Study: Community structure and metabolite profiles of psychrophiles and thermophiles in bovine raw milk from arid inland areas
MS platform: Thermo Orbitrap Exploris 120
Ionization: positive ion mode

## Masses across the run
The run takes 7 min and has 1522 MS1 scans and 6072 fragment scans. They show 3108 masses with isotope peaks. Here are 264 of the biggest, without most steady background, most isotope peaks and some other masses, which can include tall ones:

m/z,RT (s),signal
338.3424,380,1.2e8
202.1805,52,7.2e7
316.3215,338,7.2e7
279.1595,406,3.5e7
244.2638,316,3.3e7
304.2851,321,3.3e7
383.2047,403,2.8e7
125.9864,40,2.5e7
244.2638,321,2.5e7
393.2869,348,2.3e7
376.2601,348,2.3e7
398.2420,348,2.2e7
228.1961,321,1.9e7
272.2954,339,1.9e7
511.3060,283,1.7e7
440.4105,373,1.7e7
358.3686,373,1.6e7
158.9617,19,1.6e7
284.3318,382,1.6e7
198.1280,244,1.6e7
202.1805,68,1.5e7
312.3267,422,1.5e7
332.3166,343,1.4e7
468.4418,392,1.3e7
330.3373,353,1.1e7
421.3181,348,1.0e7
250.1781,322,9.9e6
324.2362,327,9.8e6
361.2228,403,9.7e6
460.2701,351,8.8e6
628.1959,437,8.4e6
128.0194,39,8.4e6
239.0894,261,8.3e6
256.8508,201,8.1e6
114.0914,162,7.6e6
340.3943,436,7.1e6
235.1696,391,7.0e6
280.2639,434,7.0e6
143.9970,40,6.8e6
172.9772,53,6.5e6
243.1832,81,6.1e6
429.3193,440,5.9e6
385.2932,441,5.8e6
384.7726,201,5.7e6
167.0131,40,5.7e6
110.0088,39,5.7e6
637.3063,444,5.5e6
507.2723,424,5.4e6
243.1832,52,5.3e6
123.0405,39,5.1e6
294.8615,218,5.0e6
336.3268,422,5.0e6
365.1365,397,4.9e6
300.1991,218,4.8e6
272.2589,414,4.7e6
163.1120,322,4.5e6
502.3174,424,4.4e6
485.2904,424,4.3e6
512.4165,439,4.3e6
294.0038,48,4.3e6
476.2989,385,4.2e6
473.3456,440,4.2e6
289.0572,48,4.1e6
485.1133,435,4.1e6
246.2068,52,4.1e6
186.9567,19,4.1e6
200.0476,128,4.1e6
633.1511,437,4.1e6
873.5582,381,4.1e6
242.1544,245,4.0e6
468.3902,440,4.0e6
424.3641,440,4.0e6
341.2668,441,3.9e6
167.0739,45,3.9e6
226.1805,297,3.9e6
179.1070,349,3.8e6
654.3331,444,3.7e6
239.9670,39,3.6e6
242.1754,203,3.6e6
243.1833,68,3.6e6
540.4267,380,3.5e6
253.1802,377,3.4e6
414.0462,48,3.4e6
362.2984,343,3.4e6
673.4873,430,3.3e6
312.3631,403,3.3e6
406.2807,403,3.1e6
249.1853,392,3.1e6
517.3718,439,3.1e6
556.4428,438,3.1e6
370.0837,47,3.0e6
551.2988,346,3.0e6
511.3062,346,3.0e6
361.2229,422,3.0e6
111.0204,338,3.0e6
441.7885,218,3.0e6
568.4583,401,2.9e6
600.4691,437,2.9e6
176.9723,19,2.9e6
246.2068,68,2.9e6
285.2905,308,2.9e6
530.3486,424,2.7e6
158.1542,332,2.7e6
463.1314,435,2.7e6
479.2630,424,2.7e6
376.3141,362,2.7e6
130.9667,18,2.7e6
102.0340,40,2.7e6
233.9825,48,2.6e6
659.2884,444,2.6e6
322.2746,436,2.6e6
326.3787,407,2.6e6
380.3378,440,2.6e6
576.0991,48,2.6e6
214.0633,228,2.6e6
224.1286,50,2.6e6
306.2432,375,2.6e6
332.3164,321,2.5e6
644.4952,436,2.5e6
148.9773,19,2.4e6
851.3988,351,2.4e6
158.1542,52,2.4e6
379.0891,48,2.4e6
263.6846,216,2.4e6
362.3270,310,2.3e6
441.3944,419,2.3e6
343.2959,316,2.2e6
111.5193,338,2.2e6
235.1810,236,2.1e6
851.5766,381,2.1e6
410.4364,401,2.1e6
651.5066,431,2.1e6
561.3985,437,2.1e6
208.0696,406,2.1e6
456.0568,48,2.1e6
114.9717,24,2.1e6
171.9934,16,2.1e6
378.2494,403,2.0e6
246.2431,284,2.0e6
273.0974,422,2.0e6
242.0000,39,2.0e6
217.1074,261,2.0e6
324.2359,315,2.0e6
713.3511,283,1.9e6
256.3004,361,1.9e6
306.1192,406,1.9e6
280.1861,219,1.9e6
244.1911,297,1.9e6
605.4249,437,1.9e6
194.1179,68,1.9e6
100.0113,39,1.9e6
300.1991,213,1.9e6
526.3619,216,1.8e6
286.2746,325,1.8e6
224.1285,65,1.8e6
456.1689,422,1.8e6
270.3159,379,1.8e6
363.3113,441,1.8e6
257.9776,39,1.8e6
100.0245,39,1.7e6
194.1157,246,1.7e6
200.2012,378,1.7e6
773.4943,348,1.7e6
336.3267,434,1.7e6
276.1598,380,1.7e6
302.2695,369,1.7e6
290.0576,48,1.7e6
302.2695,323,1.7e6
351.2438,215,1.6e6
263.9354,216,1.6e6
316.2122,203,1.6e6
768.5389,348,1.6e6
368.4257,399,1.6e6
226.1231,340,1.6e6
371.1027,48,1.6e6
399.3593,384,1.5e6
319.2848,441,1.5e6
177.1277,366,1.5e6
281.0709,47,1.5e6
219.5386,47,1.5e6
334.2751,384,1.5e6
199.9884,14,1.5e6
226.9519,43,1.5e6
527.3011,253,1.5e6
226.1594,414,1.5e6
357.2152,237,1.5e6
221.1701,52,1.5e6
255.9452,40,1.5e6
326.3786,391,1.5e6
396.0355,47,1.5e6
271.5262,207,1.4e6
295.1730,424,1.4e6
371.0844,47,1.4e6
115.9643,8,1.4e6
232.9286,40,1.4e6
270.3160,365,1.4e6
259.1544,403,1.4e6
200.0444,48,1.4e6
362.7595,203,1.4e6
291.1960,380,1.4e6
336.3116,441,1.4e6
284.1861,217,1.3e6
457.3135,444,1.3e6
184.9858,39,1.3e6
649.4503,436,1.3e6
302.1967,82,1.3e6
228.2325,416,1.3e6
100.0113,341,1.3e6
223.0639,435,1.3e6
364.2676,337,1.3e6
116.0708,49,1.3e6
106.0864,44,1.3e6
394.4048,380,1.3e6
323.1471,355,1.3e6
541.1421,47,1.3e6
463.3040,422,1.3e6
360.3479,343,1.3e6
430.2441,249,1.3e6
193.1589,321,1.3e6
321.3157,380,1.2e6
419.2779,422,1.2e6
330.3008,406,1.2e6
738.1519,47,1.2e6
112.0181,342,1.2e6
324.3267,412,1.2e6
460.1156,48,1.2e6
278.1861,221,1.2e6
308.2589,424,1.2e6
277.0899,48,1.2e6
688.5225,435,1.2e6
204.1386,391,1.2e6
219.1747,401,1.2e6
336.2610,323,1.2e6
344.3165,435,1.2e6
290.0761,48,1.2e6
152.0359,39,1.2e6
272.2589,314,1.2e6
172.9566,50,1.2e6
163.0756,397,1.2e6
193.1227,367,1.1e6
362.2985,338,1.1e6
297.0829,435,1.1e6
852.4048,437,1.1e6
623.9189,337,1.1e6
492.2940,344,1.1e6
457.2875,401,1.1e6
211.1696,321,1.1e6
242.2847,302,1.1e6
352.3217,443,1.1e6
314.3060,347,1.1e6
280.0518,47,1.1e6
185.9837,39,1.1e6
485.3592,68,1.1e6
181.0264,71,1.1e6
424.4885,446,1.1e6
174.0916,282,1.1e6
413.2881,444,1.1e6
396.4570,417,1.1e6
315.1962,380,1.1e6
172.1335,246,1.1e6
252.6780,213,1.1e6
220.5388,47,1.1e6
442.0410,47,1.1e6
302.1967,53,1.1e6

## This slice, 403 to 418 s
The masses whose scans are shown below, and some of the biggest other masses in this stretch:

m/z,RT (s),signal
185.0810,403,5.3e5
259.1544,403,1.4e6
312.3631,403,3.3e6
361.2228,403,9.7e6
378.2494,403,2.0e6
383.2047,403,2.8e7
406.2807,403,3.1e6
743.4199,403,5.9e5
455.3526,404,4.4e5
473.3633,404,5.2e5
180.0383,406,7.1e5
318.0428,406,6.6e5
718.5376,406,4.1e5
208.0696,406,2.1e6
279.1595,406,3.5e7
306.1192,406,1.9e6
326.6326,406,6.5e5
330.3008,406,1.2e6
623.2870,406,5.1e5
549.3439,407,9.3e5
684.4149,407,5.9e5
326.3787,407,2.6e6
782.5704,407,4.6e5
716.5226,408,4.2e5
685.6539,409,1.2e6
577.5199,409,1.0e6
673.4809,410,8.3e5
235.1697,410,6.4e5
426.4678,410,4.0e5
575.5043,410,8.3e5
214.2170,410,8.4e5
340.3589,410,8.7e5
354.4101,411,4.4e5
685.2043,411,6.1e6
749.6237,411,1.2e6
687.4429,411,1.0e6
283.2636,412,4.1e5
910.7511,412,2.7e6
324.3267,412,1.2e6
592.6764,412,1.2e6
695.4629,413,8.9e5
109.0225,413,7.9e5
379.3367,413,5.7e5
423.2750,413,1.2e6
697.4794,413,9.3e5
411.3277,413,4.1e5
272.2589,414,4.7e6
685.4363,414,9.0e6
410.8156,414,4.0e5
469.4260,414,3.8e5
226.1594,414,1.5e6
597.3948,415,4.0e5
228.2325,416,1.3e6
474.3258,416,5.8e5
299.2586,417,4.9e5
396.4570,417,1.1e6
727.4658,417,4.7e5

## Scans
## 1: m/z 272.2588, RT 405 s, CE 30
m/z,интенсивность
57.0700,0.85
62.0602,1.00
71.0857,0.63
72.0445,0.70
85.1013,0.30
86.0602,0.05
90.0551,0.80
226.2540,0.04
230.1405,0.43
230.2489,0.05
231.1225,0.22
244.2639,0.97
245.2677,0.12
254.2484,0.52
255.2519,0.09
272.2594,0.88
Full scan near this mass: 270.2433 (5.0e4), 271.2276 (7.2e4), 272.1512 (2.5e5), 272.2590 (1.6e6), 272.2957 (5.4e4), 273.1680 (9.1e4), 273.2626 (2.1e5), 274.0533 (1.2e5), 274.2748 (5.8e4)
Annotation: Lipid: NAE 14:0 (C16H33NO2, [M+H]+).
Peak formulas, by exact mass:
- 57.0700: C4H9+
- 62.0602: C2H8NO+
- 71.0857: C5H11+
- 72.0445: C3H6NO+
- 85.1013: C6H13+ (C10H21NO2 lost)
- 86.0602: C4H8NO+ (C12H26O lost)
- 90.0551: C3H8NO2+ (C13H26 lost)
- 230.2489: C14H32NO+ (C2H2O lost)
- 244.2639: C15H34NO+ (CO lost)
- 254.2484: C16H32NO+ (H2O lost)
- 272.2594: C16H34NO2+ (precursor)

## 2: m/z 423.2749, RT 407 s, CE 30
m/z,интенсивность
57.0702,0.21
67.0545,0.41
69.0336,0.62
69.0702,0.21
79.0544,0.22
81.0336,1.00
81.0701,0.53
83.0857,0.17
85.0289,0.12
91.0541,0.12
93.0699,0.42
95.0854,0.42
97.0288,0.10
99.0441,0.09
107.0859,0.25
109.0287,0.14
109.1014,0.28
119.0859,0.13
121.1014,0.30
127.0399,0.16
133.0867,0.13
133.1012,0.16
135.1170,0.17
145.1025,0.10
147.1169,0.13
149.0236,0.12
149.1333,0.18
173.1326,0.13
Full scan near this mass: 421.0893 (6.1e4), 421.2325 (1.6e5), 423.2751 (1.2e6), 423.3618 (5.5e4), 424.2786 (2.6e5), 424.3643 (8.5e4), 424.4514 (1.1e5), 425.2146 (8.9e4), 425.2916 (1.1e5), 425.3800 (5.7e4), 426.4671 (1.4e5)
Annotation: The ion is C24H39O6+. Estimated probability 0.93.
Peak formulas, by exact mass:
- 57.0702: C4H9+
- 67.0545: C5H7+
- 69.0336: C4H5O+
- 69.0702: C5H9+
- 79.0544: C6H7+
- 81.0336: C5H5O+
- 81.0701: C6H9+
- 83.0857: C6H11+
- 85.0289: C4H5O2+
- 91.0541: C7H7+
- 93.0699: C7H9+
- 95.0854: C7H11+
- 97.0288: C5H5O2+
- 99.0441: C5H7O2+
- 107.0859: C8H11+
- 109.0287: C6H5O2+
- 109.1014: C8H13+
- 119.0859: C9H11+
- 121.1014: C9H13+
- 127.0399: C6H7O3+
- 133.1012: C10H13+
- 135.1170: C10H15+
- 147.1169: C11H15+
- 149.0236: C8H5O3+
- 149.1333: C11H17+
- 173.1326: C13H17+

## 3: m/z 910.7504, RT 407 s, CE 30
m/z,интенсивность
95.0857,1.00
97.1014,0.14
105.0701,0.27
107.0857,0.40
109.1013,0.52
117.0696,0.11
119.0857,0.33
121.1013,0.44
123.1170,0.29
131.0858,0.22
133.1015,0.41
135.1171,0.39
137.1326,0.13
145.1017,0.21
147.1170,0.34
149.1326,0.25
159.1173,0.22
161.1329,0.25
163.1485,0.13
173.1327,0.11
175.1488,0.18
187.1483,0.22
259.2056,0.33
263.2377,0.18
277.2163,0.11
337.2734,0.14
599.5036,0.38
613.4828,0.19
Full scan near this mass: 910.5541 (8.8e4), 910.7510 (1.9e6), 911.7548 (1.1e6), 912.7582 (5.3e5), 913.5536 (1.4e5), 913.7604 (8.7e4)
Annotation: Best ion formula, uncertain: C57H100NO7+.
Peak formulas, by exact mass:
- 95.0857: C7H11+
- 97.1014: C7H13+
- 105.0701: C8H9+
- 107.0857: C8H11+
- 109.1013: C8H13+
- 117.0696: C9H9+
- 119.0857: C9H11+
- 121.1013: C9H13+
- 123.1170: C9H15+
- 131.0858: C10H11+
- 133.1015: C10H13+
- 135.1171: C10H15+
- 137.1326: C10H17+
- 145.1017: C11H13+
- 147.1170: C11H15+
- 149.1326: C11H17+
- 159.1173: C12H15+
- 161.1329: C12H17+
- 163.1485: C12H19+
- 173.1327: C13H17+
- 175.1488: C13H19+
- 187.1483: C14H19+
- 259.2056: C18H27O+
- 263.2377: C18H31O+
- 277.2163: C18H29O2+
- 337.2734: C21H37O3+
- 599.5036: C39H67O4+
- 613.4828: C39H65O5+

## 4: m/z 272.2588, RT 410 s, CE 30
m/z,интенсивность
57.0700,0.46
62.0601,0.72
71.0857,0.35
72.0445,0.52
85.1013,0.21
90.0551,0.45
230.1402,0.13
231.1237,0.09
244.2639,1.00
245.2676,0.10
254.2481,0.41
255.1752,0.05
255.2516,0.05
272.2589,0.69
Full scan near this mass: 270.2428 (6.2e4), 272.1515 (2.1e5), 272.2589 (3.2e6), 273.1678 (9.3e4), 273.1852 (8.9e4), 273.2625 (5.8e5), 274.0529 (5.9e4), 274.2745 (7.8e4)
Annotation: Lipid: NAE 14:0 (C16H33NO2, [M+H]+).
Peak formulas, by exact mass:
- 57.0700: C4H9+
- 62.0601: C2H8NO+
- 71.0857: C5H11+
- 72.0445: C3H6NO+
- 85.1013: C6H13+ (C10H21NO2 lost)
- 90.0551: C3H8NO2+ (C13H26 lost)
- 244.2639: C15H34NO+ (CO lost)
- 254.2481: C16H32NO+ (H2O lost)
- 272.2589: C16H34NO2+ (precursor)

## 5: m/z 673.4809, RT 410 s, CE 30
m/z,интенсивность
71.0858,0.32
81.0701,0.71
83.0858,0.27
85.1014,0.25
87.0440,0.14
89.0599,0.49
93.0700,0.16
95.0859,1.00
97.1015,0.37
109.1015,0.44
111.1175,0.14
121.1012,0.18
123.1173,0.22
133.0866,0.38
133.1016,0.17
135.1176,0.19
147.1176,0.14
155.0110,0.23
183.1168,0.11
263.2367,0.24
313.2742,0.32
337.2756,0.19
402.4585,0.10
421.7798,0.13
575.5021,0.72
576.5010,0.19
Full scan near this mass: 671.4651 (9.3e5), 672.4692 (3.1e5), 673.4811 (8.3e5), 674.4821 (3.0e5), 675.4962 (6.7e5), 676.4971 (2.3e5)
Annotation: Likely formula C37H69O8P ([M+H]+, ion C37H70O8P+). Estimated probability 0.97. Likely class: Glycerophospholipids.
Peak formulas, by exact mass:
- 71.0858: C5H11+
- 81.0701: C6H9+
- 83.0858: C6H11+
- 85.1014: C6H13+
- 87.0440: C4H7O2+
- 93.0700: C7H9+
- 95.0859: C7H11+
- 97.1015: C7H13+
- 109.1015: C8H13+
- 111.1175: C8H15+
- 121.1012: C9H13+
- 123.1173: C9H15+
- 133.1016: C10H13+
- 135.1176: C10H15+
- 147.1176: C11H15+
- 155.0110: C3H8O5P+
- 183.1168: C14H15+
- 263.2367: C18H31O+
- 313.2742: C19H37O3+

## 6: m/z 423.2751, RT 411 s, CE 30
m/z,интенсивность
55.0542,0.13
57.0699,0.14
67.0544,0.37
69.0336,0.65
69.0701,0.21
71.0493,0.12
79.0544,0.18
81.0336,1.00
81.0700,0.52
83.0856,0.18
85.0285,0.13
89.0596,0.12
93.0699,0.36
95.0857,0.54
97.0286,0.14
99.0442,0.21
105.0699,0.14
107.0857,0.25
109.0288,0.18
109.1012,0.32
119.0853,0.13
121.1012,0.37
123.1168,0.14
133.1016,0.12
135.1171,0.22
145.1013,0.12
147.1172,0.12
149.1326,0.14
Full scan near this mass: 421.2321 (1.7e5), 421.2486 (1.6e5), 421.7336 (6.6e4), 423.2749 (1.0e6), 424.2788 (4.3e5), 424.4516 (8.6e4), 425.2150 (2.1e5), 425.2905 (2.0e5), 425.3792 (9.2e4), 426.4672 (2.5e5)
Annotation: The ion is C24H39O6+. Estimated probability 0.98.
Peak formulas, by exact mass:
- 55.0542: C4H7+
- 57.0699: C4H9+
- 67.0544: C5H7+
- 69.0336: C4H5O+
- 69.0701: C5H9+
- 71.0493: C4H7O+
- 79.0544: C6H7+
- 81.0336: C5H5O+
- 81.0700: C6H9+
- 83.0856: C6H11+
- 85.0285: C4H5O2+
- 93.0699: C7H9+
- 95.0857: C7H11+
- 97.0286: C5H5O2+
- 99.0442: C5H7O2+
- 105.0699: C8H9+
- 107.0857: C8H11+
- 109.0288: C6H5O2+
- 109.1012: C8H13+
- 119.0853: C9H11+
- 121.1012: C9H13+
- 123.1168: C9H15+
- 133.1016: C10H13+
- 135.1171: C10H15+
- 145.1013: C11H13+
- 147.1172: C11H15+
- 149.1326: C11H17+

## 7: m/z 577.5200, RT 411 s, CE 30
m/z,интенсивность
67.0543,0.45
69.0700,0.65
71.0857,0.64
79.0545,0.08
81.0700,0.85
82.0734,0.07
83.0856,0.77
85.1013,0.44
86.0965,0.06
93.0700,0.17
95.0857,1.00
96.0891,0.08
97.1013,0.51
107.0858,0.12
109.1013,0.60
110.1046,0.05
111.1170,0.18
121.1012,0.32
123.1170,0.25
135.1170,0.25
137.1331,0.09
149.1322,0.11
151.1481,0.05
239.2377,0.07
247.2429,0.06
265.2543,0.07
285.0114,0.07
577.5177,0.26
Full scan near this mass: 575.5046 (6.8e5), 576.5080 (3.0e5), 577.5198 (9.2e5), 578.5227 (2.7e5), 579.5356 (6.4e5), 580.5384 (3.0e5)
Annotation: The ion is C37H69O4+. Estimated probability 1.00. Likely class: Glycerolipids.
Peak formulas, by exact mass:
- 67.0543: C5H7+
- 69.0700: C5H9+
- 71.0857: C5H11+
- 79.0545: C6H7+
- 81.0700: C6H9+
- 83.0856: C6H11+
- 85.1013: C6H13+
- 93.0700: C7H9+
- 95.0857: C7H11+
- 97.1013: C7H13+
- 107.0858: C8H11+
- 109.1013: C8H13+
- 111.1170: C8H15+
- 121.1012: C9H13+
- 123.1170: C9H15+
- 135.1170: C10H15+
- 137.1331: C10H17+
- 149.1322: C11H17+
- 151.1481: C11H19+
- 239.2377: C16H31O+
- 247.2429: C18H31+
- 577.5177: C37H69O4+ (precursor)

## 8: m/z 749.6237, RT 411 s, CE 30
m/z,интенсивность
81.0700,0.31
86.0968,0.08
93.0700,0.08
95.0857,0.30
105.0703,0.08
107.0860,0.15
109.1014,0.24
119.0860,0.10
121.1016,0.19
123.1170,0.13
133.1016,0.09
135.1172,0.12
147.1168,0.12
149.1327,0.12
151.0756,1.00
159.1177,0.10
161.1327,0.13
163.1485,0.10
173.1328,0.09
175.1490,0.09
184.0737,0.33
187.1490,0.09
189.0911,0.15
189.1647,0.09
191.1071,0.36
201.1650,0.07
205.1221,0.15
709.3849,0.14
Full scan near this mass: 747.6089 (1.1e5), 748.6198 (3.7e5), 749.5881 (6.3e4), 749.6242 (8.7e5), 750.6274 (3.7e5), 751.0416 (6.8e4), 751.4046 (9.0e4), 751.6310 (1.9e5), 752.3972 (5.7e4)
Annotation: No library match. No formula scored well. Fragments with one fitting formula: 173.1328 C13H17+, 163.1485 C12H19+, 161.1327 C12H17+, 151.0756 C9H11O2+, 149.1327 C11H17+, 147.1168 C11H15+, 135.1172 C10H15+, 133.1016 C10H13+, 123.1170 C9H15+, 121.1016 C9H13+, 119.0860 C9H11+, 109.1014 C8H13+, 107.0860 C8H11+, 105.0703 C8H9+, 95.0857 C7H11+, 93.0700 C7H9+, 86.0968 C5H12N+, 81.0700 C6H9+.

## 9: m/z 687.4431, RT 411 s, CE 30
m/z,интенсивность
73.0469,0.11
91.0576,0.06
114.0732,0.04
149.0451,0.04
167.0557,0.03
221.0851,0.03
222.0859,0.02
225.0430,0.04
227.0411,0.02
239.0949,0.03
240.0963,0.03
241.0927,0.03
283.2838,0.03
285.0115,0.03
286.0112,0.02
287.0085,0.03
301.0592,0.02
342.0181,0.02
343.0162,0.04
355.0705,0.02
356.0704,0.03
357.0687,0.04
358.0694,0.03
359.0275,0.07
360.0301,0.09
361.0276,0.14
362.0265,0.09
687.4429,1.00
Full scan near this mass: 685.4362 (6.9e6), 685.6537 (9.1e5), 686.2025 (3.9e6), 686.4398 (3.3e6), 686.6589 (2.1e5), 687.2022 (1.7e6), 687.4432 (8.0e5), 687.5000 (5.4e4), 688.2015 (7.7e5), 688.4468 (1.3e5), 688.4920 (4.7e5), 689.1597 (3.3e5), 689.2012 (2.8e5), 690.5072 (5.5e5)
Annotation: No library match. No formula scored well. Fragments with one fitting formula: 149.0451 C5H9O5+. The spectrum may be mixed.

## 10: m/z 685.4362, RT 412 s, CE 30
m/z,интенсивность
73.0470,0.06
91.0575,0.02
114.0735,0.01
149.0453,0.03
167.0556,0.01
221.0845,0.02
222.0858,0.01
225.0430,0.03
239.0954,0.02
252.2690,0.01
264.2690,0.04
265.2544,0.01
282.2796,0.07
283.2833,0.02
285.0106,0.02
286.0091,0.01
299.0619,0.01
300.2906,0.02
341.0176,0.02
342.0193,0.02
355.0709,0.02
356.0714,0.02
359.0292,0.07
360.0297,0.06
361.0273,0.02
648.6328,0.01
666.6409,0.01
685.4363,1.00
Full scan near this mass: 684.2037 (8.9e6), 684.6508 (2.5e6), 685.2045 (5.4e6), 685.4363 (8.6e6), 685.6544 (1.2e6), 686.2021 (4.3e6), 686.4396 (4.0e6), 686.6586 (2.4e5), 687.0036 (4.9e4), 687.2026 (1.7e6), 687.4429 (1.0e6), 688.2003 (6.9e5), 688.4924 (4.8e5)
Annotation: Reads as siloxane background ion. Estimated probability 0.95. The spectrum may be mixed.

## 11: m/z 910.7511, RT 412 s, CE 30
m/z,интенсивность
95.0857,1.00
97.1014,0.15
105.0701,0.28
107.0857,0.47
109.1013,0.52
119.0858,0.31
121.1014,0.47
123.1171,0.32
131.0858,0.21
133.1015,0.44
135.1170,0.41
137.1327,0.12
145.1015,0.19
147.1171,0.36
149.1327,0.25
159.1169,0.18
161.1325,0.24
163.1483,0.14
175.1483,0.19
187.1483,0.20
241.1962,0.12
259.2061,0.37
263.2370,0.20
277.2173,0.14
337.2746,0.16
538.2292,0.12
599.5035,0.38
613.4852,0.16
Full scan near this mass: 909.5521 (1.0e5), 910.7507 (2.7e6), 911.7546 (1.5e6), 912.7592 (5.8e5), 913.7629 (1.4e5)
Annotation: Best ion formula, uncertain: C57H100NO7+.
Peak formulas, by exact mass:
- 95.0857: C7H11+
- 97.1014: C7H13+
- 105.0701: C8H9+
- 107.0857: C8H11+
- 109.1013: C8H13+
- 119.0858: C9H11+
- 121.1014: C9H13+
- 123.1171: C9H15+
- 131.0858: C10H11+
- 133.1015: C10H13+
- 135.1170: C10H15+
- 137.1327: C10H17+
- 145.1015: C11H13+
- 147.1171: C11H15+
- 149.1327: C11H17+
- 159.1169: C12H15+
- 161.1325: C12H17+
- 163.1483: C12H19+
- 175.1483: C13H19+
- 187.1483: C14H19+
- 241.1962: C18H25+
- 259.2061: C18H27O+
- 263.2370: C18H31O+
- 277.2173: C18H29O2+
- 337.2746: C21H37O3+
- 599.5035: C39H67O4+
- 613.4852: C39H65O5+

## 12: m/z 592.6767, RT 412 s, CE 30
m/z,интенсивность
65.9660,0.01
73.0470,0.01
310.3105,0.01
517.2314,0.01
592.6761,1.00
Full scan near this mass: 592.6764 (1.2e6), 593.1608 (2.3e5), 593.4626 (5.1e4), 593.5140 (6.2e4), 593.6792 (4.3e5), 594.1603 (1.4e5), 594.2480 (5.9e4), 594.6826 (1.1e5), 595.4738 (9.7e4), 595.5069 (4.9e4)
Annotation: Reads as siloxane background ion. This scan alone may not settle the call. Estimated probability 0.93.

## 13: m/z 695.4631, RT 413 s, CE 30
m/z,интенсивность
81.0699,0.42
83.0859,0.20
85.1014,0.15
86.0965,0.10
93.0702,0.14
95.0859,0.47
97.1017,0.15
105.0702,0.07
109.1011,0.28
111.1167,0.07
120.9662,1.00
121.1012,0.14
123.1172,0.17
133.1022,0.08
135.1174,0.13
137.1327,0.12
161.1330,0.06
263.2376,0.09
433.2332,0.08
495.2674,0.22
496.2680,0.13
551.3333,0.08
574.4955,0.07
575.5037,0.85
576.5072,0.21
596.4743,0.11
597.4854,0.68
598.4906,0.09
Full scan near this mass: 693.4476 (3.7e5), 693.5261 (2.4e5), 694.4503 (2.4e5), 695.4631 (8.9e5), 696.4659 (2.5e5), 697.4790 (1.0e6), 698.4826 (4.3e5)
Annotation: The ion is C37H69NaO8P+. Estimated probability 0.97. Likely class: Glycerophospholipids.
Peak formulas, by exact mass:
- 81.0699: C6H9+
- 83.0859: C6H11+
- 85.1014: C6H13+
- 93.0702: C7H9+
- 95.0859: C7H11+
- 97.1017: C7H13+
- 105.0702: C8H9+
- 109.1011: C8H13+
- 111.1167: C8H15+
- 121.1012: C9H13+
- 123.1172: C9H15+
- 133.1022: C10H13+
- 135.1174: C10H15+
- 137.1327: C10H17+
- 161.1330: C12H17+
- 263.2376: C18H31O+
- 433.2332: C19H39NaO7P+
- 597.4854: C37H66NaO4+ (H3PO4 lost)

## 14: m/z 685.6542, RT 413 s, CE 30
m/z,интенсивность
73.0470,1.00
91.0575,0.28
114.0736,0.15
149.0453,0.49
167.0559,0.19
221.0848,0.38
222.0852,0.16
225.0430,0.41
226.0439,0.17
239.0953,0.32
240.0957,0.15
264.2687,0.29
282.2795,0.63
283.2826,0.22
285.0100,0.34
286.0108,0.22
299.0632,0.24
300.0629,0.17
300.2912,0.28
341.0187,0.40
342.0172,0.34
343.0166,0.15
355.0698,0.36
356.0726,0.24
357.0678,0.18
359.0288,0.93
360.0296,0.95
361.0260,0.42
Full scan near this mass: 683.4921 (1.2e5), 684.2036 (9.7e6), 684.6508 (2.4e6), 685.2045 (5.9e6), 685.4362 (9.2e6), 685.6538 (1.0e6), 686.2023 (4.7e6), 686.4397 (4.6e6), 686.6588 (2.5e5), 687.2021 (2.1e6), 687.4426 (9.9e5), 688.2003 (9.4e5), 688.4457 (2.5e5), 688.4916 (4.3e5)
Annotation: Reads as siloxane background ion. Estimated probability 0.95. The spectrum may be mixed.

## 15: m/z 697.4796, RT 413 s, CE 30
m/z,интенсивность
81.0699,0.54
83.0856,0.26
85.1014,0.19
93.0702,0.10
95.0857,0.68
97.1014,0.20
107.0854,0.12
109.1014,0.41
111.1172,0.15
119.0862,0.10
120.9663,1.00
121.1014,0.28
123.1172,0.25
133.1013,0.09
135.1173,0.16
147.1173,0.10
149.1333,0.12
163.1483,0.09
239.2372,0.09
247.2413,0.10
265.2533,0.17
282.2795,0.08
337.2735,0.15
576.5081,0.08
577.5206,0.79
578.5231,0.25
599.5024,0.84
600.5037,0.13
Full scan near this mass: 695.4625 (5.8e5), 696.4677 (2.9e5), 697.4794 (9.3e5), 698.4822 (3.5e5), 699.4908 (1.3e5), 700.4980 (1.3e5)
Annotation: The ion is C39H70O8P+. Estimated probability 0.94. Likely class: Glycerophospholipids. This scan alone may not settle the call.
Peak formulas, by exact mass:
- 81.0699: C6H9+
- 83.0856: C6H11+
- 85.1014: C6H13+
- 93.0702: C7H9+
- 95.0857: C7H11+
- 97.1014: C7H13+
- 107.0854: C8H11+
- 109.1014: C8H13+
- 111.1172: C8H15+
- 119.0862: C9H11+
- 121.1014: C9H13+
- 123.1172: C9H15+
- 133.1013: C10H13+
- 135.1173: C10H15+
- 147.1173: C11H15+
- 149.1333: C11H17+
- 163.1483: C12H19+
- 239.2372: C16H31O+
- 265.2533: C18H33O+
- 337.2735: C21H37O3+
- 577.5206: C37H69O4+ (C2HO4P lost)

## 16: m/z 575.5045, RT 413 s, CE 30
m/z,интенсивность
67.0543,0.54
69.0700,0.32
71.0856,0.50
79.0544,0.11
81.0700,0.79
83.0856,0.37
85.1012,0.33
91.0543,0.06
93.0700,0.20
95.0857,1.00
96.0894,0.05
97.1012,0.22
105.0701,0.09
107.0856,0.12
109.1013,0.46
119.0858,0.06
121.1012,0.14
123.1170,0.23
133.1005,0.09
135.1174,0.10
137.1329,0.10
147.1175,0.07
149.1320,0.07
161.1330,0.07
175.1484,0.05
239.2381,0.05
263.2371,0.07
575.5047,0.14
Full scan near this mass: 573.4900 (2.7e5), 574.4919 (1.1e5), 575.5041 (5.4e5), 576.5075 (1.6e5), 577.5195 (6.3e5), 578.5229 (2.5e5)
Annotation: The ion is C37H67O4+. Estimated probability 1.00. Likely class: Glycerolipids.
Peak formulas, by exact mass:
- 67.0543: C5H7+
- 69.0700: C5H9+
- 71.0856: C5H11+
- 79.0544: C6H7+
- 81.0700: C6H9+
- 83.0856: C6H11+
- 85.1012: C6H13+
- 91.0543: C7H7+
- 93.0700: C7H9+
- 95.0857: C7H11+
- 97.1012: C7H13+
- 105.0701: C8H9+
- 107.0856: C8H11+
- 109.1013: C8H13+
- 119.0858: C9H11+
- 121.1012: C9H13+
- 123.1170: C9H15+
- 133.1005: C10H13+
- 135.1174: C10H15+
- 137.1329: C10H17+
- 147.1175: C11H15+
- 149.1320: C11H17+
- 161.1330: C12H17+
- 175.1484: C13H19+
- 239.2381: C16H31O+
- 263.2371: C18H31O+
- 575.5047: C37H67O4+ (precursor)

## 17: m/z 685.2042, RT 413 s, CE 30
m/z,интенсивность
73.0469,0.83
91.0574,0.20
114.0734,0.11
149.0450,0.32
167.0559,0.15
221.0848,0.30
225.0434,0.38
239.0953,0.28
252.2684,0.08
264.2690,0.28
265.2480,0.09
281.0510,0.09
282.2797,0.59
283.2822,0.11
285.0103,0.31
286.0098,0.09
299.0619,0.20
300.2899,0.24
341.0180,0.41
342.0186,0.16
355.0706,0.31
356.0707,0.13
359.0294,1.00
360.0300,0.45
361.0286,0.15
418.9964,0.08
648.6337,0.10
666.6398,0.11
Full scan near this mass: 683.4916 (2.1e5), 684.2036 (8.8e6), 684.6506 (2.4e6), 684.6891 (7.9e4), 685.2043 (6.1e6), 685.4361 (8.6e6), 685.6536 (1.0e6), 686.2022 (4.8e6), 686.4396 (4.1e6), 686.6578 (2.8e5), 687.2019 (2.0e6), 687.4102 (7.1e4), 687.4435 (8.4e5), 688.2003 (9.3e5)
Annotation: Reads as siloxane background ion. Estimated probability 0.95. The spectrum may be mixed.

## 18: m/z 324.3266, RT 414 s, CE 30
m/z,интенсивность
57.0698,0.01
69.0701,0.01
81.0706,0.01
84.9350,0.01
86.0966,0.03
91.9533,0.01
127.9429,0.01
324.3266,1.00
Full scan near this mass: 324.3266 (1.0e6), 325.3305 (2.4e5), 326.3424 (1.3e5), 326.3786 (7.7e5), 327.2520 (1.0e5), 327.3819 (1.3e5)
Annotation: The ion is C21H42NO+. Estimated probability 0.98.
Peak formulas, by exact mass:
- 57.0698: C4H9+
- 69.0701: C5H9+
- 81.0706: C6H9+
- 86.0966: C5H12N+
- 324.3266: C21H42NO+ (precursor)

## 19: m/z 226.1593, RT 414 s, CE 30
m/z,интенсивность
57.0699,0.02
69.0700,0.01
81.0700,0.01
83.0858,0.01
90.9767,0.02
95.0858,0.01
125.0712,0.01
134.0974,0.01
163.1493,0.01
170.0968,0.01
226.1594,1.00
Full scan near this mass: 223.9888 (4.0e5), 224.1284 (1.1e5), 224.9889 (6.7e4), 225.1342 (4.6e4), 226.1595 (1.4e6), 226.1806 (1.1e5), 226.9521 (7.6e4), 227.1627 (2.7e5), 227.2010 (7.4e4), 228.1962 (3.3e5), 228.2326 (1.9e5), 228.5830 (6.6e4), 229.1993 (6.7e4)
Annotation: The ion is C16H20N+. Estimated probability 1.00.
Peak formulas, by exact mass:
- 57.0699: C4H9+ (C12H11N lost)
- 69.0700: C5H9+ (C11H11N lost)
- 81.0700: C6H9+ (C10H11N lost)
- 83.0858: C6H11+ (C10H9N lost)
- 95.0858: C7H11+ (C9H9N lost)
- 134.0974: C9H12N+ (C7H8 lost)
- 170.0968: C12H12N+ (C4H8 lost)
- 226.1594: C16H20N+ (precursor)

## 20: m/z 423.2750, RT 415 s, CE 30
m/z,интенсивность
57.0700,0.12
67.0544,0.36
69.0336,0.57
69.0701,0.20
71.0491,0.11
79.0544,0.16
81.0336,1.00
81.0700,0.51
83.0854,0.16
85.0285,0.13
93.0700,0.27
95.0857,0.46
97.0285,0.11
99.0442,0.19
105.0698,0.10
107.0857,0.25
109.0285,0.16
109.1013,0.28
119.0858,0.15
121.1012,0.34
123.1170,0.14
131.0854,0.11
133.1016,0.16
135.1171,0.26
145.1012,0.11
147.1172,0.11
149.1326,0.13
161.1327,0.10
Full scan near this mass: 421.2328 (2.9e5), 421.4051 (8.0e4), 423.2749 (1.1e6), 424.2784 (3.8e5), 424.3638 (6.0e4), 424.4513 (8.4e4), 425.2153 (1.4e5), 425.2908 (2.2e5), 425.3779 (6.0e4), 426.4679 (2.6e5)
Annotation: The ion is C24H39O6+. Estimated probability 0.98.
Peak formulas, by exact mass:
- 57.0700: C4H9+
- 67.0544: C5H7+
- 69.0336: C4H5O+
- 69.0701: C5H9+
- 71.0491: C4H7O+
- 79.0544: C6H7+
- 81.0336: C5H5O+
- 81.0700: C6H9+
- 83.0854: C6H11+
- 85.0285: C4H5O2+
- 93.0700: C7H9+
- 95.0857: C7H11+
- 97.0285: C5H5O2+
- 99.0442: C5H7O2+
- 105.0698: C8H9+
- 107.0857: C8H11+
- 109.0285: C6H5O2+
- 109.1013: C8H13+
- 119.0858: C9H11+
- 121.1012: C9H13+
- 123.1170: C9H15+
- 131.0854: C10H11+
- 133.1016: C10H13+
- 135.1171: C10H15+
- 145.1012: C11H13+
- 147.1172: C11H15+
- 149.1326: C11H17+
- 161.1327: C12H17+

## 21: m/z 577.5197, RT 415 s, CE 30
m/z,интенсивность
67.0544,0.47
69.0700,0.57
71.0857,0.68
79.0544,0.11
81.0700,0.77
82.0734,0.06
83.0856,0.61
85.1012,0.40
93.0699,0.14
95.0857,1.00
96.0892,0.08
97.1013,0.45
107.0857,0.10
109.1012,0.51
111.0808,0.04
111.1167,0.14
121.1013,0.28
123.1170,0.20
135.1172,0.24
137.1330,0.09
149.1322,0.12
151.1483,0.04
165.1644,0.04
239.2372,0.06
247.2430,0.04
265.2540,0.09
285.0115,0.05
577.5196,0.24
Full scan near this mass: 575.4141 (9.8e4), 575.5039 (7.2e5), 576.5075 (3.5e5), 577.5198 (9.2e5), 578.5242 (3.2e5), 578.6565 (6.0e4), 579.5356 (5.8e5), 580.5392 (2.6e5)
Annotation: The ion is C37H69O4+. Estimated probability 1.00. Likely class: Glycerolipids.
Peak formulas, by exact mass:
- 67.0544: C5H7+
- 69.0700: C5H9+
- 71.0857: C5H11+
- 79.0544: C6H7+
- 81.0700: C6H9+
- 83.0856: C6H11+
- 85.1012: C6H13+
- 93.0699: C7H9+
- 95.0857: C7H11+
- 97.1013: C7H13+
- 107.0857: C8H11+
- 109.1012: C8H13+
- 111.0808: C7H11O+
- 111.1167: C8H15+
- 121.1013: C9H13+
- 123.1170: C9H15+
- 135.1172: C10H15+
- 137.1330: C10H17+
- 149.1322: C11H17+
- 151.1483: C11H19+
- 165.1644: C12H21+
- 239.2372: C16H31O+
- 247.2430: C18H31+
- 265.2540: C18H33O+
- 577.5196: C37H69O4+ (precursor)

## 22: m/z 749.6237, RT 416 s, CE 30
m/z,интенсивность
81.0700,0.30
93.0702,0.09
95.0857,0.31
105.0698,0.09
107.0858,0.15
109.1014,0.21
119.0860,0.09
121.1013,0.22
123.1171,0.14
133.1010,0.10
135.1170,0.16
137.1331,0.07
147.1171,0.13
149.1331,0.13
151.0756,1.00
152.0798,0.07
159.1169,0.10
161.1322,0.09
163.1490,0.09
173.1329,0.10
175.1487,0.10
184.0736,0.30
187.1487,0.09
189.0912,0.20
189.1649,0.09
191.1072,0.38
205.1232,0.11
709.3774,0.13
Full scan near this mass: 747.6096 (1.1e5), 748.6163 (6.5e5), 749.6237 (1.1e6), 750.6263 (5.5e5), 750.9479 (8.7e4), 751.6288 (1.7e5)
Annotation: Best ion formula, uncertain: C53H81O2+. Estimated probability 0.76. Likely class: Prenol lipids.
Structure candidates for C53H80O2 [M+H]+, most likely first:
- Plastoquinone, CC(C)=CCCC(C)=CCCC(C)=CCCC(C)=CCCC(C)=CCCC(C)=CCCC(C)=CCCC(C)=CCCC(C)=CCC1=CC(=O)C(C)=C(C)C1=O: 0.23
- CC(C)=CCCC(C)=CCCC(C)=CCCC(C)=CCCC(C)=CCCC=C(C)CCC(C)=CCCC(C)=CCCC(C)=CCC1=CC(=O)C(C)=C(C)C1=O: 0.04
- none of these: 0.73
Peak formulas, by exact mass:
- 81.0700: C6H9+
- 93.0702: C7H9+
- 95.0857: C7H11+
- 105.0698: C8H9+
- 107.0858: C8H11+
- 109.1014: C8H13+
- 119.0860: C9H11+
- 121.1013: C9H13+
- 123.1171: C9H15+
- 133.1010: C10H13+
- 135.1170: C10H15+
- 137.1331: C10H17+
- 147.1171: C11H15+
- 149.1331: C11H17+
- 151.0756: C9H11O2+
- 159.1169: C12H15+
- 161.1322: C12H17+
- 163.1490: C12H19+
- 173.1329: C13H17+
- 175.1487: C13H19+
- 187.1487: C14H19+
- 189.0912: C12H13O2+
- 189.1649: C14H21+
- 191.1072: C12H15O2+
- 205.1232: C13H17O2+

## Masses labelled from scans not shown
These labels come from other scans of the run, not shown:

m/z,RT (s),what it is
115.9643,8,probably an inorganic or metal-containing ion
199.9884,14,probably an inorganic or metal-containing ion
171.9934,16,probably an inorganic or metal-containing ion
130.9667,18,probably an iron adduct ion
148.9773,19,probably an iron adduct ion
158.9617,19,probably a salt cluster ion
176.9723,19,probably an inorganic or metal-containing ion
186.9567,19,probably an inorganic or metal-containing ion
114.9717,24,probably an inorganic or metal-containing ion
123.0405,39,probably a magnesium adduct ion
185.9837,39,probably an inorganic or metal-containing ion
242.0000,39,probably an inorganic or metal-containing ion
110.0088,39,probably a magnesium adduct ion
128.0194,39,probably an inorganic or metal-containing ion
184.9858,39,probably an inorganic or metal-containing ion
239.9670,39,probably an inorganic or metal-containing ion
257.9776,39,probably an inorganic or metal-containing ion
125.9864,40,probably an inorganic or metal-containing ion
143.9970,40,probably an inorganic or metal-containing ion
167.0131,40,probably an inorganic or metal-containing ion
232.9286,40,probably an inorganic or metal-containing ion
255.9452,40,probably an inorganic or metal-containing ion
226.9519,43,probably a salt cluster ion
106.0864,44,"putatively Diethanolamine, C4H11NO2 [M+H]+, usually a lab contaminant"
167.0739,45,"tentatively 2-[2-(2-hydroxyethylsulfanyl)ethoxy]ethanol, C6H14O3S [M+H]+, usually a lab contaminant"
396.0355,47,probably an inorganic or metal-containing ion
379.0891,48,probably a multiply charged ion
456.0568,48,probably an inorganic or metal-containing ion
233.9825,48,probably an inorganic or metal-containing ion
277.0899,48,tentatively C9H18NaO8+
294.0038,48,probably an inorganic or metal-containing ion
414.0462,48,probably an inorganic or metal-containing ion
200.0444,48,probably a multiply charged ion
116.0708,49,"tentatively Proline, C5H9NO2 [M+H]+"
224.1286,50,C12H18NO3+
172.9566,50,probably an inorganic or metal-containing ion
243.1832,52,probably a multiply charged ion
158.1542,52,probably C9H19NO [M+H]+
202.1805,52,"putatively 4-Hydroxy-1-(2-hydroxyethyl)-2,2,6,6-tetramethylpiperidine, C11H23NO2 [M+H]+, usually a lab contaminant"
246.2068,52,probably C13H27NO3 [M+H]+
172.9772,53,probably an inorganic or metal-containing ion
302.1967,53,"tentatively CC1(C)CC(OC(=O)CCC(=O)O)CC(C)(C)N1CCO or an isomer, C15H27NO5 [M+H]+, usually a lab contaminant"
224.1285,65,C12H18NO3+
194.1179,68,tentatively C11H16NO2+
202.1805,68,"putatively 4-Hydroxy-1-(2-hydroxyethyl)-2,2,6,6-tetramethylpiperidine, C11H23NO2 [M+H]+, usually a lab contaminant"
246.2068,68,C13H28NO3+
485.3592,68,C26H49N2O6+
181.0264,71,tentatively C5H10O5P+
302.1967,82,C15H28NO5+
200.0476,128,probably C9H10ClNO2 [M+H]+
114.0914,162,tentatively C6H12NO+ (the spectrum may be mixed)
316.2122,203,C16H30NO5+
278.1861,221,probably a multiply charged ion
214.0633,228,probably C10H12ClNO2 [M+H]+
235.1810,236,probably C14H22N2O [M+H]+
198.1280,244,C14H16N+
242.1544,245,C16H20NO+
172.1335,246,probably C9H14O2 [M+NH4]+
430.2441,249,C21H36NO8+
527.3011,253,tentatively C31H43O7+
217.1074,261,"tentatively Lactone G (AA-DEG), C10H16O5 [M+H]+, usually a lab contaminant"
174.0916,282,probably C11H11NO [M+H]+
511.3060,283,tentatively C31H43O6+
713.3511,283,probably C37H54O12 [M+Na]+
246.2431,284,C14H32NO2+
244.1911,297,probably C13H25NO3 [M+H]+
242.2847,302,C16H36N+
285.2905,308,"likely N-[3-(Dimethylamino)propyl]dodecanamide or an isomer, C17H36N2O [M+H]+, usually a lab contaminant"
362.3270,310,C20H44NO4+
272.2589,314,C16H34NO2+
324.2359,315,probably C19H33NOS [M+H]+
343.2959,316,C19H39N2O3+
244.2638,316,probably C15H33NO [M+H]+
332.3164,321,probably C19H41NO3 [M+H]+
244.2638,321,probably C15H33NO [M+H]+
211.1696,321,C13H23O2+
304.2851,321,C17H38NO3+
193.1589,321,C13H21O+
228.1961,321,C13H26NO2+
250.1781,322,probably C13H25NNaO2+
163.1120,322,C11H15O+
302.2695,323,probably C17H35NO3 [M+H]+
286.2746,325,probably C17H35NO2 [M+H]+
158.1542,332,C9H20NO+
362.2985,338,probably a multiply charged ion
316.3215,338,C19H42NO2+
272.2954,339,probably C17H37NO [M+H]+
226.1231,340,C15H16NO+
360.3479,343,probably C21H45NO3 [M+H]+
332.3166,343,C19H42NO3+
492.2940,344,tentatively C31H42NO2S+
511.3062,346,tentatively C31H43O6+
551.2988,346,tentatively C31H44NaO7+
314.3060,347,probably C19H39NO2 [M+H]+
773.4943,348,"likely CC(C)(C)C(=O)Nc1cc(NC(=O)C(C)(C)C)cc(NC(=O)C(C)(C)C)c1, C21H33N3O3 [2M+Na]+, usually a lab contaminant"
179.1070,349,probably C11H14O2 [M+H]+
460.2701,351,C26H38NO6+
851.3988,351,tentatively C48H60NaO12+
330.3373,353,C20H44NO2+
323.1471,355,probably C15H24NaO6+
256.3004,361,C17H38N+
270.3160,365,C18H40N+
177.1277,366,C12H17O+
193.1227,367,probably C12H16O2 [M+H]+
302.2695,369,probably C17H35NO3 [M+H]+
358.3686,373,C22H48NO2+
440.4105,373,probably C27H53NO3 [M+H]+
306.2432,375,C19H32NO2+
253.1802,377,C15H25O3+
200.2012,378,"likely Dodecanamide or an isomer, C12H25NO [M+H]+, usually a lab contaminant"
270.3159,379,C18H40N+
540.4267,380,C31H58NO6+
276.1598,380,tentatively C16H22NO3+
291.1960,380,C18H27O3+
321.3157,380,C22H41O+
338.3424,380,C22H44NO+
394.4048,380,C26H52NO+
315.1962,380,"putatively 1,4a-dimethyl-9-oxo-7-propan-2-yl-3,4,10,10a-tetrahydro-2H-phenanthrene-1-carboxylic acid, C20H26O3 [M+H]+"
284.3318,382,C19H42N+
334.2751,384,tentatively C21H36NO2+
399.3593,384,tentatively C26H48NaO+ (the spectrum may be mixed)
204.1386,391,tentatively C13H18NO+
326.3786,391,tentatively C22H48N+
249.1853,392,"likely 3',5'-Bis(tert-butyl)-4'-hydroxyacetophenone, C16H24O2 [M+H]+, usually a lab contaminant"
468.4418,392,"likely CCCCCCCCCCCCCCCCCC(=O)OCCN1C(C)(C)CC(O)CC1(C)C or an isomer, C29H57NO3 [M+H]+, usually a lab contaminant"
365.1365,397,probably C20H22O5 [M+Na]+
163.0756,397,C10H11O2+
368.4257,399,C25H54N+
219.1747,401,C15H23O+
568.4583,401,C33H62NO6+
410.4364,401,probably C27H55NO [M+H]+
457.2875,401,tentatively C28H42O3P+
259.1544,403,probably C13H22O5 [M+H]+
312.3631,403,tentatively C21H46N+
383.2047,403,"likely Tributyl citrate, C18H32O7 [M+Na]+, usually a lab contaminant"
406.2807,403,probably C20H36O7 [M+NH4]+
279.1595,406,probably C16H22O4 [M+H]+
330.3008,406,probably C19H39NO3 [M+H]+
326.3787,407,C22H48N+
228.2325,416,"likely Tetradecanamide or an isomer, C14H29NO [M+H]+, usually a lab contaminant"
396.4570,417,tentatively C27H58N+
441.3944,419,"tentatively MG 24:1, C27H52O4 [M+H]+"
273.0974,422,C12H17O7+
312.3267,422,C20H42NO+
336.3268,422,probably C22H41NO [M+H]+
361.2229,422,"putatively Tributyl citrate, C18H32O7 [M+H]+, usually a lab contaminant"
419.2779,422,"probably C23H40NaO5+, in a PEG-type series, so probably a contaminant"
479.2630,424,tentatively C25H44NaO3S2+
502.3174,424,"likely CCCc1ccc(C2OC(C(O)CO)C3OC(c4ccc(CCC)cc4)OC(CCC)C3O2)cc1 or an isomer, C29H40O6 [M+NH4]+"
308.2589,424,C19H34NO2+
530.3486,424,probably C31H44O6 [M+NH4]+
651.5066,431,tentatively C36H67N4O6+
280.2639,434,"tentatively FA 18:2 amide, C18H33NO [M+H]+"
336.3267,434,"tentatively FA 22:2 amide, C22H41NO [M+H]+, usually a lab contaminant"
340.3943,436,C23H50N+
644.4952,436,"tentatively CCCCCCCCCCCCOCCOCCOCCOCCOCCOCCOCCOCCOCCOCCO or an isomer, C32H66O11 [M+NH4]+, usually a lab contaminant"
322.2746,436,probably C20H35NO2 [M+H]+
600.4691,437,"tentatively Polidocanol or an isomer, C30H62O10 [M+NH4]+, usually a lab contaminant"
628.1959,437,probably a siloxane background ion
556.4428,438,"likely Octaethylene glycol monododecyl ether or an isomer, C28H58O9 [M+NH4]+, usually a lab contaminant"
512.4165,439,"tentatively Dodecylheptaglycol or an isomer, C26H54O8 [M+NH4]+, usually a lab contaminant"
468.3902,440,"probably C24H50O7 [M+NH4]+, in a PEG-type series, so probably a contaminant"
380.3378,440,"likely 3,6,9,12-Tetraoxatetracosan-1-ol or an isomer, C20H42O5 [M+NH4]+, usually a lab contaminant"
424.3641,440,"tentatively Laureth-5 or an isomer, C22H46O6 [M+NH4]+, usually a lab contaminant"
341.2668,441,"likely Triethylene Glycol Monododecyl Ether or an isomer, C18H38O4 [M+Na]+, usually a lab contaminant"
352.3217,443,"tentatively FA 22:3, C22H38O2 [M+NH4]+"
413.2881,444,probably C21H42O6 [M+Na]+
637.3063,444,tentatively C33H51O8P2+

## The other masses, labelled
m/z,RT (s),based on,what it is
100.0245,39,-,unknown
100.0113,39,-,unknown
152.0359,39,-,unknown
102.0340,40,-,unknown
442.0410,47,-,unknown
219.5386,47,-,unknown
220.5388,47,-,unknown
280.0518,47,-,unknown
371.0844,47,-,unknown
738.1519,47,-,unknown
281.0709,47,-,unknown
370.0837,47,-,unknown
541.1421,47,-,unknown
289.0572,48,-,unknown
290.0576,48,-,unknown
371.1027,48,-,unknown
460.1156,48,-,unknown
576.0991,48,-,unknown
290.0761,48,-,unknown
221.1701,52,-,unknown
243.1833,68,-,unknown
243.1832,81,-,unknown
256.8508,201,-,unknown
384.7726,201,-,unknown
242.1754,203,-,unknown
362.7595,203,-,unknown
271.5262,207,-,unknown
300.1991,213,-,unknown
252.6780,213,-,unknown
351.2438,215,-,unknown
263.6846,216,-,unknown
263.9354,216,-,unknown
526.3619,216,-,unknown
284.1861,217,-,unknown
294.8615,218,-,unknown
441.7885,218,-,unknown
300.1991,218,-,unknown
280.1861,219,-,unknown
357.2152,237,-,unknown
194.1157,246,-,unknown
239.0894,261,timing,"probably [M+Na]+ of the molecule that gives 217.1074 (tentatively Lactone G (AA-DEG)), usually a lab contaminant"
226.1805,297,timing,probably [M+H-H2O]+ of the molecule that gives 244.1911 (C13H25NO3)
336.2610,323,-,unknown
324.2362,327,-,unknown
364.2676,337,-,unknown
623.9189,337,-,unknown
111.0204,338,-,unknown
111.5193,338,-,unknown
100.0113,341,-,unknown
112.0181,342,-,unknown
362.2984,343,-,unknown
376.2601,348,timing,"probably [M+H]+ of the molecule that gives 773.4943 (C21H33N3O3), usually a lab contaminant"
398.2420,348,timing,"probably [M+Na]+ of the molecule that gives 773.4943 (C21H33N3O3), usually a lab contaminant"
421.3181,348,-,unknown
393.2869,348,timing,"probably [M+NH4]+ of the molecule that gives 773.4943 (C21H33N3O3), usually a lab contaminant"
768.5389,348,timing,"probably [2M+NH4]+ of the molecule that gives 773.4943 (C21H33N3O3), usually a lab contaminant"
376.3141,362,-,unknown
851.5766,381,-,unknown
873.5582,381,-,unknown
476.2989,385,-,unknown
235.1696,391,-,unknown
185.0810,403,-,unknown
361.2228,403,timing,"probably [M+H]+ of the molecule that gives 383.2047 (likely Tributyl citrate), usually a lab contaminant"
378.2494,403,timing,"probably [M+NH4]+ of the molecule that gives 383.2047 (likely Tributyl citrate), usually a lab contaminant"
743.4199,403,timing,"probably [2M+Na]+ of the molecule that gives 383.2047 (likely Tributyl citrate), usually a lab contaminant"
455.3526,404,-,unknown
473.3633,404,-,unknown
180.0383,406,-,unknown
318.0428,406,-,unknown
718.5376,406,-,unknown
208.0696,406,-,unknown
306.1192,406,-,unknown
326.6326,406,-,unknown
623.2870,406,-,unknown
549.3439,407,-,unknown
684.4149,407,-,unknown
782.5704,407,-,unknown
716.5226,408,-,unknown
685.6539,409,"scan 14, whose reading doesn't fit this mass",unknown
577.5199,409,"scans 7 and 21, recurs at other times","C37H69O4+ (perhaps background, or a peak's tail)"
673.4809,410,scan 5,probably C37H69O8P [M+H]+
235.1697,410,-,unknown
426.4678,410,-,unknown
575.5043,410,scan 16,C37H67O4+
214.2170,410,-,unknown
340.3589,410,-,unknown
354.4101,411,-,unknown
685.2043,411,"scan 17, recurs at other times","probably a siloxane background ion (perhaps background, or a peak's tail)"
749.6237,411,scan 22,tentatively C53H81O2+
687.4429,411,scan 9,unknown
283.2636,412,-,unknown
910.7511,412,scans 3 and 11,tentatively C57H100NO7+
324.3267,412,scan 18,C21H42NO+
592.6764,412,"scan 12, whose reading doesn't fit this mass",unknown
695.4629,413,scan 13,C37H69NaO8P+
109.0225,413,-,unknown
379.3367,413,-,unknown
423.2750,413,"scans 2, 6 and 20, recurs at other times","C24H39O6+ (perhaps background, or a peak's tail)"
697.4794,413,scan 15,probably C39H70O8P+
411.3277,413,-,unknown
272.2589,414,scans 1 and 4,"NAE 14:0, C16H33NO2 [M+H]+"
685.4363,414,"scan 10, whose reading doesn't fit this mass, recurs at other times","unknown (perhaps background, or a peak's tail)"
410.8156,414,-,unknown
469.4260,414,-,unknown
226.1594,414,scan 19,C16H20N+
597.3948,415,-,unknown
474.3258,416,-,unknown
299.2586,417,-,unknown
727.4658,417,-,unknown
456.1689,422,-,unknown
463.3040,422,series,"probably an ethoxylated polymer, one of a series 44.026 Da apart in neutral mass"
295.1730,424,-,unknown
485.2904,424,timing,probably [M+H]+ of the molecule that gives 502.3174 (C29H40O6)
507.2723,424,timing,probably [M+Na]+ of the molecule that gives 502.3174 (C29H40O6)
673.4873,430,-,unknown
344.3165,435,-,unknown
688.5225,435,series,"probably an ethoxylated polymer, one of a series 44.026 Da apart in neutral mass"
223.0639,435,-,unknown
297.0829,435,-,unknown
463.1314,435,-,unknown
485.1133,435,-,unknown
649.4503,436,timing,"probably [M+Na]+ of the molecule that gives 644.4952 (tentatively CCCCCCCCCCCCOCCOCCOCCOCCOCCOCCOCCOCCOCCOCCO or an isomer), usually a lab contaminant"
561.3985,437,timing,"probably [M+Na]+ of the molecule that gives 556.4428 (likely Octaethylene glycol monododecyl ether or an isomer), usually a lab contaminant"
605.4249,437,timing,"probably [M+Na]+ of the molecule that gives 600.4691 (tentatively Polidocanol or an isomer), usually a lab contaminant"
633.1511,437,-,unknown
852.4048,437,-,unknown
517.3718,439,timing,"probably [M+Na]+ of the molecule that gives 512.4165 (tentatively Dodecylheptaglycol or an isomer), usually a lab contaminant"
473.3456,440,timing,"probably [M+Na]+ of the molecule that gives 468.3902 (C24H50O7), in a PEG-type series, so probably a contaminant"
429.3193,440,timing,"probably [M+Na]+ of the molecule that gives 424.3641 (tentatively Laureth-5 or an isomer), usually a lab contaminant"
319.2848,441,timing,"probably [M+H]+ of the molecule that gives 341.2668 (likely Triethylene Glycol Monododecyl Ether or an isomer), usually a lab contaminant"
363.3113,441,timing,"probably [M+H]+ of the molecule that gives 380.3378 (likely 3,6,9,12-Tetraoxatetracosan-1-ol or an isomer), usually a lab contaminant"
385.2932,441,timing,"probably [M+Na]+ of the molecule that gives 380.3378 (likely 3,6,9,12-Tetraoxatetracosan-1-ol or an isomer), usually a lab contaminant"
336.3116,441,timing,"probably [M+NH4]+ of the molecule that gives 341.2668 (likely Triethylene Glycol Monododecyl Ether or an isomer), usually a lab contaminant"
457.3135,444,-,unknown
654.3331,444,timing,probably [M+NH4]+ of the molecule that gives 637.3063 (tentatively C33H50O8P2)
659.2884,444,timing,probably [M+Na]+ of the molecule that gives 637.3063 (tentatively C33H50O8P2)
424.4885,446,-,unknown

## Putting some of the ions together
- At 261 s, 2 masses probably come from one molecule, tentatively Lactone G (AA-DEG) (C10H16O5), usually a lab contaminant: 217.1074 [M+H]+ and 239.0894 [M+Na]+.
- At 297 s, 2 masses probably come from one molecule, C13H25NO3: 244.1911 [M+H]+ and 226.1805 [M+H-H2O]+.
- At 348 s, 5 masses probably come from one molecule, likely CC(C)(C)C(=O)Nc1cc(NC(=O)C(C)(C)C)cc(NC(=O)C(C)(C)C)c1 (C21H33N3O3), usually a lab contaminant: 773.4943 [2M+Na]+, 376.2601 [M+H]+, 398.2420 [M+Na]+, 393.2869 [M+NH4]+ and 768.5389 [2M+NH4]+.
- At 403 s, 4 masses probably come from one molecule, likely Tributyl citrate (C18H32O7), usually a lab contaminant: 383.2047 [M+Na]+, 361.2228 [M+H]+, 378.2494 [M+NH4]+ and 743.4199 [2M+Na]+.
- At 424 s, 3 masses probably come from one molecule, likely CCCc1ccc(C2OC(C(O)CO)C3OC(c4ccc(CCC)cc4)OC(CCC)C3O2)cc1 or an isomer (C29H40O6): 502.3174 [M+NH4]+, 485.2904 [M+H]+ and 507.2723 [M+Na]+.
- At 436 s, 2 masses probably come from one molecule, tentatively CCCCCCCCCCCCOCCOCCOCCOCCOCCOCCOCCOCCOCCOCCO or an isomer (C32H66O11), usually a lab contaminant: 644.4952 [M+NH4]+ and 649.4503 [M+Na]+.
- At 437 s, 2 masses probably come from one molecule, tentatively Polidocanol or an isomer (C30H62O10), usually a lab contaminant: 600.4691 [M+NH4]+ and 605.4249 [M+Na]+.
- At 438 s, 2 masses probably come from one molecule, likely Octaethylene glycol monododecyl ether or an isomer (C28H58O9), usually a lab contaminant: 556.4428 [M+NH4]+ and 561.3985 [M+Na]+.
- At 439 s, 2 masses probably come from one molecule, tentatively Dodecylheptaglycol or an isomer (C26H54O8), usually a lab contaminant: 512.4165 [M+NH4]+ and 517.3718 [M+Na]+.
- At 440 s, 2 masses probably come from one molecule, C24H50O7, in a PEG-type series, so probably a contaminant: 468.3902 [M+NH4]+ and 473.3456 [M+Na]+.
- At 440 s, 3 masses probably come from one molecule, likely 3,6,9,12-Tetraoxatetracosan-1-ol or an isomer (C20H42O5), usually a lab contaminant: 380.3378 [M+NH4]+, 363.3113 [M+H]+ and 385.2932 [M+Na]+.
- At 440 s, 2 masses probably come from one molecule, tentatively Laureth-5 or an isomer (C22H46O6), usually a lab contaminant: 424.3641 [M+NH4]+ and 429.3193 [M+Na]+.
- At 441 s, 3 masses probably come from one molecule, likely Triethylene Glycol Monododecyl Ether or an isomer (C18H38O4), usually a lab contaminant: 341.2668 [M+Na]+, 319.2848 [M+H]+ and 336.3116 [M+NH4]+.
- At 444 s, 3 masses probably come from one molecule, C33H50O8P2: 637.3063 [M+H]+, 659.2884 [M+Na]+ and 654.3331 [M+NH4]+.